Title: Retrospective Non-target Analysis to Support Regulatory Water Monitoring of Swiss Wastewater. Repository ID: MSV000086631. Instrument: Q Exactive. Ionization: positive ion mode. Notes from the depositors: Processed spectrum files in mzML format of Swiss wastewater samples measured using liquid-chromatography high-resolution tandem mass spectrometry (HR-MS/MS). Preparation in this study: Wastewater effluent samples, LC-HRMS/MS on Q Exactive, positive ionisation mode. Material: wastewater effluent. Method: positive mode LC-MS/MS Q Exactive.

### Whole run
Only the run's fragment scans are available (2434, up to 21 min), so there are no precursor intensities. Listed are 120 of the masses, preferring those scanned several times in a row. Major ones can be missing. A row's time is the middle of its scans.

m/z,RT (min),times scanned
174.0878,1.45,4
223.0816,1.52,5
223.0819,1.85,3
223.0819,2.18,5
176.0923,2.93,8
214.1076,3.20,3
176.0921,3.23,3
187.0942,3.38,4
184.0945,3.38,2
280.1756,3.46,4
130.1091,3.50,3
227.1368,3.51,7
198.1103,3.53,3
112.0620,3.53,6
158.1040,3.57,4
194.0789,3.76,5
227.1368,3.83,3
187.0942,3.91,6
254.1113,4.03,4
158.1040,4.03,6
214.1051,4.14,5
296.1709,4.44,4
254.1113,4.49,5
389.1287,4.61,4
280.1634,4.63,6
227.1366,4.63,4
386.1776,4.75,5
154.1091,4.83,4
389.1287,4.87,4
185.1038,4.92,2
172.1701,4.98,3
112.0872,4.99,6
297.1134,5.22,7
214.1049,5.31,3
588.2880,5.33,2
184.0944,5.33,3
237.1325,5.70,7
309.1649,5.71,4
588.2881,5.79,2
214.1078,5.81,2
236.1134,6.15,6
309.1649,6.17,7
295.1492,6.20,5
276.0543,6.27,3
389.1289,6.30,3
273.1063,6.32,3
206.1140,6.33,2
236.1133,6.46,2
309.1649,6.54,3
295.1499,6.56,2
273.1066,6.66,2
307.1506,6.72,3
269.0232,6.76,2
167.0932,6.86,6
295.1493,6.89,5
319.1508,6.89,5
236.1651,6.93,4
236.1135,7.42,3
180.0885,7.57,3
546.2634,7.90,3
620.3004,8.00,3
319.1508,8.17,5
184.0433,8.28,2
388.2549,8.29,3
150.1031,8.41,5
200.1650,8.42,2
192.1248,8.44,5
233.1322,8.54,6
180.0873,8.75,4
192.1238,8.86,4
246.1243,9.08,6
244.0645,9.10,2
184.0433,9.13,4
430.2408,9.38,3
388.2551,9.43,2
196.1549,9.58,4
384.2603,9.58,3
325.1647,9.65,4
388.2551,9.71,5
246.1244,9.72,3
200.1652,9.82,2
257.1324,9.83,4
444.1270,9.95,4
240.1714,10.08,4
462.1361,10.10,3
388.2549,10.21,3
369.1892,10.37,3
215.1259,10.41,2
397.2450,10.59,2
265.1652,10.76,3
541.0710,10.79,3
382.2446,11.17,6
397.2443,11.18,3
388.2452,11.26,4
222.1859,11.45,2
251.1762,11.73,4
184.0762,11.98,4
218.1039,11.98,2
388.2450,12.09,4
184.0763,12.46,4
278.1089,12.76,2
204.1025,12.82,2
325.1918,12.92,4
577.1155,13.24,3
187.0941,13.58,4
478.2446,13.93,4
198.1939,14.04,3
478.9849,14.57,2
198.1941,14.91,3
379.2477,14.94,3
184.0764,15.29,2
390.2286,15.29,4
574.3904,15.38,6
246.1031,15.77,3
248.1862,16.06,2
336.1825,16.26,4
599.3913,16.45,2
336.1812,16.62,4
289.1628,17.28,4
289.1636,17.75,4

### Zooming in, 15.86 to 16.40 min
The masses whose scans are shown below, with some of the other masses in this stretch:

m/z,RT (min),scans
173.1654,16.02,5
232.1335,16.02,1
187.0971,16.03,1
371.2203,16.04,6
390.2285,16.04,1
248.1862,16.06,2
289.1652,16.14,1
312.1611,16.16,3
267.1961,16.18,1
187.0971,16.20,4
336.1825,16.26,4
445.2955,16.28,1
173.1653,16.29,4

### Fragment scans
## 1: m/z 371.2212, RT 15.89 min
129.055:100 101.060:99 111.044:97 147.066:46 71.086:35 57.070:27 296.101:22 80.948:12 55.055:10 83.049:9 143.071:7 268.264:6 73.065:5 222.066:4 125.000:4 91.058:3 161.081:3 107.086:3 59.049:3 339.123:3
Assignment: Fragments with one fitting formula: 147.066 C6H11O4+, 143.071 C7H11O3+, 129.055 C6H9O3+, 111.044 C6H7O2+, 101.060 C5H9O2+, 83.049 C5H7O+, 71.086 C5H11+, 57.070 C4H9+, 55.055 C4H7+. No formula scored well. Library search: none.

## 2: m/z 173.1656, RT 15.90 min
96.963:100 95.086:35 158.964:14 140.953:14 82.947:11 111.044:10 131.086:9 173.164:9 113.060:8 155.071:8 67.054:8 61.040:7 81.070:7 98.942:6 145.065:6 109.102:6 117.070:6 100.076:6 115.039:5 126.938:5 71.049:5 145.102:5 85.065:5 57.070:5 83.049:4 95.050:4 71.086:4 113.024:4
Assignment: Likely formula C9H20N2O ([M+H]+, ion C9H21N2O+).

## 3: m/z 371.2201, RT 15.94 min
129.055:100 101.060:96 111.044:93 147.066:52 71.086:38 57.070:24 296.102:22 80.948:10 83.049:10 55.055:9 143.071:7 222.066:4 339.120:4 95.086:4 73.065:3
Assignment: Ranked ion formulas (unconfirmed): C16H36O7P+, score 0.55. If right, neutral C16H35O7P, [M+H]+. If C16H36O7P+: assigned product ions: 147.066 C6H11O4+, 143.071 C7H11O3+, 129.055 C6H9O3+, 111.044 C6H7O2+, 101.060 C5H9O2+, 83.049 C5H7O+, 71.086 C5H11+, 57.070 C4H9+, 55.055 C4H7+. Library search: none.

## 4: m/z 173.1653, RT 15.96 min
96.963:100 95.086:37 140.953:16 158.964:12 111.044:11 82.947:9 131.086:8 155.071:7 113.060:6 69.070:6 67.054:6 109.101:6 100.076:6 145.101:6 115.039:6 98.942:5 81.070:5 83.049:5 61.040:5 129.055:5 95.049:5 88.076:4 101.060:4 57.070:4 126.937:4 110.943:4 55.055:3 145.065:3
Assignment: Likely formula C9H20N2O ([M+H]+, ion C9H21N2O+).

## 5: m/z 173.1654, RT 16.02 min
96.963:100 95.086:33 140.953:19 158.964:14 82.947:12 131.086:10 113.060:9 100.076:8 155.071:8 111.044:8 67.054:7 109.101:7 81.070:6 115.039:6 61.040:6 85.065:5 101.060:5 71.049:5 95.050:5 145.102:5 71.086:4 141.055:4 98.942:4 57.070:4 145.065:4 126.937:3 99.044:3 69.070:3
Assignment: Likely formula C9H20N2O ([M+H]+, ion C9H21N2O+).

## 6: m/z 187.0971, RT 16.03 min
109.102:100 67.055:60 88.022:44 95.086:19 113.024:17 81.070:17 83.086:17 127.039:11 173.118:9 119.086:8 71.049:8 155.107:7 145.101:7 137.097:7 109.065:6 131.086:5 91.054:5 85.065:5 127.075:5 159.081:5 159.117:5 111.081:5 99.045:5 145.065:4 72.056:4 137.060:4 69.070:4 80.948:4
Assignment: Likely formula C9H14O4 ([M+H]+, ion C9H15O4+).
Peak formulas, by exact mass: m/z 67.055 C5H7+ | m/z 71.049 C4H7O+ | m/z 81.070 C6H9+ | m/z 83.086 C6H11+ | m/z 85.065 C5H9O+ | m/z 91.054 C7H7+ | m/z 95.086 C7H11+ | m/z 99.045 C5H7O2+ | m/z 109.065 C7H9O+ | m/z 109.102 C8H13+ | m/z 111.081 C7H11O+ | m/z 113.024 C5H5O3+ | m/z 127.039 C6H7O3+ | m/z 127.075 C7H11O2+ | m/z 137.060 C8H9O2+

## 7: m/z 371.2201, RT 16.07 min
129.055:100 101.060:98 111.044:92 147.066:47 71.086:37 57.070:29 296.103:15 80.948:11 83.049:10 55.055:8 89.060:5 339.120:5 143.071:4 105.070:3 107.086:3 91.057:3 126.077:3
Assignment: Ranked ion formulas (unconfirmed): C16H36O7P+, score 0.57; C21H32NaO4+, score 0.10. If right, neutral C16H35O7P, [M+H]+. If C16H36O7P+: fragments: 147.066 C6H11O4+, 143.071 C7H11O3+, 129.055 C6H9O3+, 111.044 C6H7O2+, 101.060 C5H9O2+, 89.060 C4H9O2+, 83.049 C5H7O+, 71.086 C5H11+, 57.070 C4H9+, 55.055 C4H7+. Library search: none.

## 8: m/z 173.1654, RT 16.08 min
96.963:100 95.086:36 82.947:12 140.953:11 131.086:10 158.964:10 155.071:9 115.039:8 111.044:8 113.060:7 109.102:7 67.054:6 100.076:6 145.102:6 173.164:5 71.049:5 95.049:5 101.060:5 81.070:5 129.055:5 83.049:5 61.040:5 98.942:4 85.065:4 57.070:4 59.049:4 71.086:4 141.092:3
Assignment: Likely formula C9H20N2O ([M+H]+, ion C9H21N2O+).

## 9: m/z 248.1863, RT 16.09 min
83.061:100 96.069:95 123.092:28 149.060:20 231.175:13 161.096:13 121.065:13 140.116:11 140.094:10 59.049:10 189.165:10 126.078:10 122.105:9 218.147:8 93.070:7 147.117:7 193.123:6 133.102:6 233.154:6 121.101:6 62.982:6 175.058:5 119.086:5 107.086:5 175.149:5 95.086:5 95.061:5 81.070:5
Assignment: Fragments with one fitting formula: 123.092 C7H11N2+, 83.061 C4H7N2+, 59.049 C3H7O+. No formula scored well. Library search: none.

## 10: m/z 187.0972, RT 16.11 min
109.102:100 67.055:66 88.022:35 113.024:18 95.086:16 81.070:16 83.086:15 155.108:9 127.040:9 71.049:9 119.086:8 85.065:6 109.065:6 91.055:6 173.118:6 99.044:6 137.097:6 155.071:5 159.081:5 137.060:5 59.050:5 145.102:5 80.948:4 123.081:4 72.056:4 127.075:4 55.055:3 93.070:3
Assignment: Likely formula C9H14O4 ([M+H]+, ion C9H15O4+).
Peak formulas, by exact mass: m/z 59.050 C3H7O+ | m/z 67.055 C5H7+ | m/z 71.049 C4H7O+ | m/z 81.070 C6H9+ | m/z 83.086 C6H11+ | m/z 85.065 C5H9O+ | m/z 91.055 C7H7+ | m/z 95.086 C7H11+ | m/z 99.044 C5H7O2+ | m/z 109.065 C7H9O+ | m/z 109.102 C8H13+ | m/z 113.024 C5H5O3+ | m/z 123.081 C8H11O+ | m/z 127.040 C6H7O3+ | m/z 137.060 C8H9O2+ | m/z 155.071 C8H11O3+

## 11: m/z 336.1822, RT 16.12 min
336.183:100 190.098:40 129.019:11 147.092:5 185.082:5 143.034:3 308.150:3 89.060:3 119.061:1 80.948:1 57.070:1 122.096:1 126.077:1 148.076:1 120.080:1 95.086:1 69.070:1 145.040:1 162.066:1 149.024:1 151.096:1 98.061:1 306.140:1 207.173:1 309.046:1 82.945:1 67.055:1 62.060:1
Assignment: Fragments with one fitting formula: 147.092 C9H11N2+, 143.034 C6H7O4+, 129.019 C5H5O4+, 89.060 C4H9O2+. No formula scored well. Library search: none.

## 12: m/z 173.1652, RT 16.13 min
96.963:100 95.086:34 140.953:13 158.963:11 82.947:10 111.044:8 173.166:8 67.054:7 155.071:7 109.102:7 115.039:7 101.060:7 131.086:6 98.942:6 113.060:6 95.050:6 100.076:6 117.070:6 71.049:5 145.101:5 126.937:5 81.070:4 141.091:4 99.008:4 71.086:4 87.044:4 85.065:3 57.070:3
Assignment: Likely formula C9H20N2O ([M+H]+, ion C9H21N2O+).

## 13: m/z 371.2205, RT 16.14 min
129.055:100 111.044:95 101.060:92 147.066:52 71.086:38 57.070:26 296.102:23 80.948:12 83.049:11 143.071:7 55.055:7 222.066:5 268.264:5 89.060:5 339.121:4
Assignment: Ranked ion formulas (unconfirmed): C16H36O7P+, score 0.55; C21H32NaO4+, score 0.11. If right, neutral C16H35O7P, [M+H]+. If C16H36O7P+: fragments: 147.066 C6H11O4+, 143.071 C7H11O3+, 129.055 C6H9O3+, 111.044 C6H7O2+, 101.060 C5H9O2+, 89.060 C4H9O2+, 83.049 C5H7O+, 71.086 C5H11+, 57.070 C4H9+, 55.055 C4H7+. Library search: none.

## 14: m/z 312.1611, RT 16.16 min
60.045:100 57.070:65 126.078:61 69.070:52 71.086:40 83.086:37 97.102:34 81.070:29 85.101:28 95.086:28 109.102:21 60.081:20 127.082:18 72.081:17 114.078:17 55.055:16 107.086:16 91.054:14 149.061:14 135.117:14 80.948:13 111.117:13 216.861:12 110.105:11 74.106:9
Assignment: The ion is C19H22NO3+.
Peak formulas, by exact mass: m/z 55.055 C4H7+ | m/z 57.070 C4H9+ | m/z 60.045 C2H6NO+ | m/z 60.081 C3H10N+ | m/z 69.070 C5H9+ | m/z 71.086 C5H11+ | m/z 72.081 C4H10N+ | m/z 81.070 C6H9+ | m/z 83.086 C6H11+ | m/z 85.101 C6H13+ | m/z 91.054 C7H7+ | m/z 95.086 C7H11+ | m/z 97.102 C7H13+ | m/z 107.086 C8H11+ | m/z 109.102 C8H13+ | m/z 111.117 C8H15+ | m/z 135.117 C10H15+ | m/z 149.061 C9H9O2+

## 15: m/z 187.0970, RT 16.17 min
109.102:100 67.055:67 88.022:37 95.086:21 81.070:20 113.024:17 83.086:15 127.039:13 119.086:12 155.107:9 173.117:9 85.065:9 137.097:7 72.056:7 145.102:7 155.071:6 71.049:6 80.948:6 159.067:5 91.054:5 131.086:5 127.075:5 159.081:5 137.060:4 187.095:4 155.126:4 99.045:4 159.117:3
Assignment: Likely formula C9H14O4 ([M+H]+, ion C9H15O4+).
Peak formulas, by exact mass: m/z 67.055 C5H7+ | m/z 71.049 C4H7O+ | m/z 81.070 C6H9+ | m/z 83.086 C6H11+ | m/z 85.065 C5H9O+ | m/z 91.054 C7H7+ | m/z 95.086 C7H11+ | m/z 99.045 C5H7O2+ | m/z 109.102 C8H13+ | m/z 113.024 C5H5O3+ | m/z 127.039 C6H7O3+ | m/z 127.075 C7H11O2+ | m/z 137.060 C8H9O2+ | m/z 155.071 C8H11O3+ | m/z 187.095 precursor

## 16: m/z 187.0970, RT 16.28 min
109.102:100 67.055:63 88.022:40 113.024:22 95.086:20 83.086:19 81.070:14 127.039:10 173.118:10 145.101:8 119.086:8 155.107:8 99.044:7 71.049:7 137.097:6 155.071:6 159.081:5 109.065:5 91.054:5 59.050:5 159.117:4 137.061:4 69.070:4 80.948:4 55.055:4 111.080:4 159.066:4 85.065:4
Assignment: Likely formula C9H14O4 ([M+H]+, ion C9H15O4+).
Peak formulas, by exact mass: m/z 55.055 C4H7+ | m/z 59.050 C3H7O+ | m/z 67.055 C5H7+ | m/z 69.070 C5H9+ | m/z 71.049 C4H7O+ | m/z 81.070 C6H9+ | m/z 83.086 C6H11+ | m/z 91.054 C7H7+ | m/z 95.086 C7H11+ | m/z 99.044 C5H7O2+ | m/z 109.065 C7H9O+ | m/z 109.102 C8H13+ | m/z 111.080 C7H11O+ | m/z 113.024 C5H5O3+ | m/z 127.039 C6H7O3+ | m/z 137.061 C8H9O2+ | m/z 155.071 C8H11O3+

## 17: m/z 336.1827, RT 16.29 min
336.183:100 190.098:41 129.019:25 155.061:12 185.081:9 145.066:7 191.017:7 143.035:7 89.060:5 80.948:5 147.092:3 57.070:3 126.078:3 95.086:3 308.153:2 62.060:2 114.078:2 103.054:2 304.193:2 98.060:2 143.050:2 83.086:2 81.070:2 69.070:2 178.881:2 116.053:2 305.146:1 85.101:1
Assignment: Fragments with one fitting formula: 155.061 C10H7N2+, 147.092 C9H11N2+, 143.035 C6H7O4+, 129.019 C5H5O4+, 95.086 C7H11+, 89.060 C4H9O2+, 62.060 C2H8NO+, 57.070 C4H9+. No formula scored well. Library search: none.

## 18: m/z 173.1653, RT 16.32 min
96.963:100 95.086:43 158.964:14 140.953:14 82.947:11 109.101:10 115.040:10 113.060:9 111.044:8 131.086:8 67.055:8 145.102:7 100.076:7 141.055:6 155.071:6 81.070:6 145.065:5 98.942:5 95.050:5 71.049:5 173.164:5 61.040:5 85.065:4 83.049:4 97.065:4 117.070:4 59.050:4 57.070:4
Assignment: Likely formula C9H20N2O ([M+H]+, ion C9H21N2O+).

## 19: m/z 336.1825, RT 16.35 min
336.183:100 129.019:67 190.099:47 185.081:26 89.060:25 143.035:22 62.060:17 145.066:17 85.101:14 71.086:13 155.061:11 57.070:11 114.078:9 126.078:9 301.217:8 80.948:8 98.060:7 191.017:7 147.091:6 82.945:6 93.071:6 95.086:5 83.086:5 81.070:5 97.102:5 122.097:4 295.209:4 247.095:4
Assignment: Ion formula probably C18H26NO5+. This scan alone may not settle the call.
Peak formulas, by exact mass: m/z 57.070 C4H9+ | m/z 71.086 C5H11+ | m/z 81.070 C6H9+ | m/z 83.086 C6H11+ | m/z 85.101 C6H13+ | m/z 93.071 C7H9+ | m/z 95.086 C7H11+ | m/z 97.102 C7H13+ | m/z 129.019 C5H5O4+ | m/z 143.035 C6H7O4+ | m/z 145.066 C10H9O+ | m/z 185.081 C9H13O4+ | m/z 190.099 C12H14O2+• | m/z 336.183 precursor

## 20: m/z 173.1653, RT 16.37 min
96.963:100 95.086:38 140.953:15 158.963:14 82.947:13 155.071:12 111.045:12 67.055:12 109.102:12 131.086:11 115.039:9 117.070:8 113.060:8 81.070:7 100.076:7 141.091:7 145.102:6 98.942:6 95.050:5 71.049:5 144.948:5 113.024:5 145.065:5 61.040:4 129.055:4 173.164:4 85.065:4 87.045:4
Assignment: Likely formula C9H20N2O ([M+H]+, ion C9H21N2O+).

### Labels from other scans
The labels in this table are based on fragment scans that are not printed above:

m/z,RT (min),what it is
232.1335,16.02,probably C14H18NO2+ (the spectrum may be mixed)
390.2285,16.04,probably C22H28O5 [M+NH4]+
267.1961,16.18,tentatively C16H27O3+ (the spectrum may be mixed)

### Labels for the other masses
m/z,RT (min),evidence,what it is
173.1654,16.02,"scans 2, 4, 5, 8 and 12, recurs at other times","probably C9H20N2O [M+H]+ (perhaps background, or a peak's tail)"
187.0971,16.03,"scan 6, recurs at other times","probably C9H14O4 [M+H]+ (perhaps background, or a peak's tail)"
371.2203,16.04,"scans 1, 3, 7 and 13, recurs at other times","unknown (perhaps background, or a peak's tail)"
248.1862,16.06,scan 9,unknown
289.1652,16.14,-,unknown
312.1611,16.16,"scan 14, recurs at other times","C19H22NO3+ (perhaps background, or a peak's tail)"
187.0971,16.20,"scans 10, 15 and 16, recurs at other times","probably C9H14O4 [M+H]+ (perhaps background, or a peak's tail)"
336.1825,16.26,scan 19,tentatively C18H26NO5+
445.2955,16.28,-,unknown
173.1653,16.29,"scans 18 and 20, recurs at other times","probably C9H20N2O [M+H]+ (perhaps background, or a peak's tail)"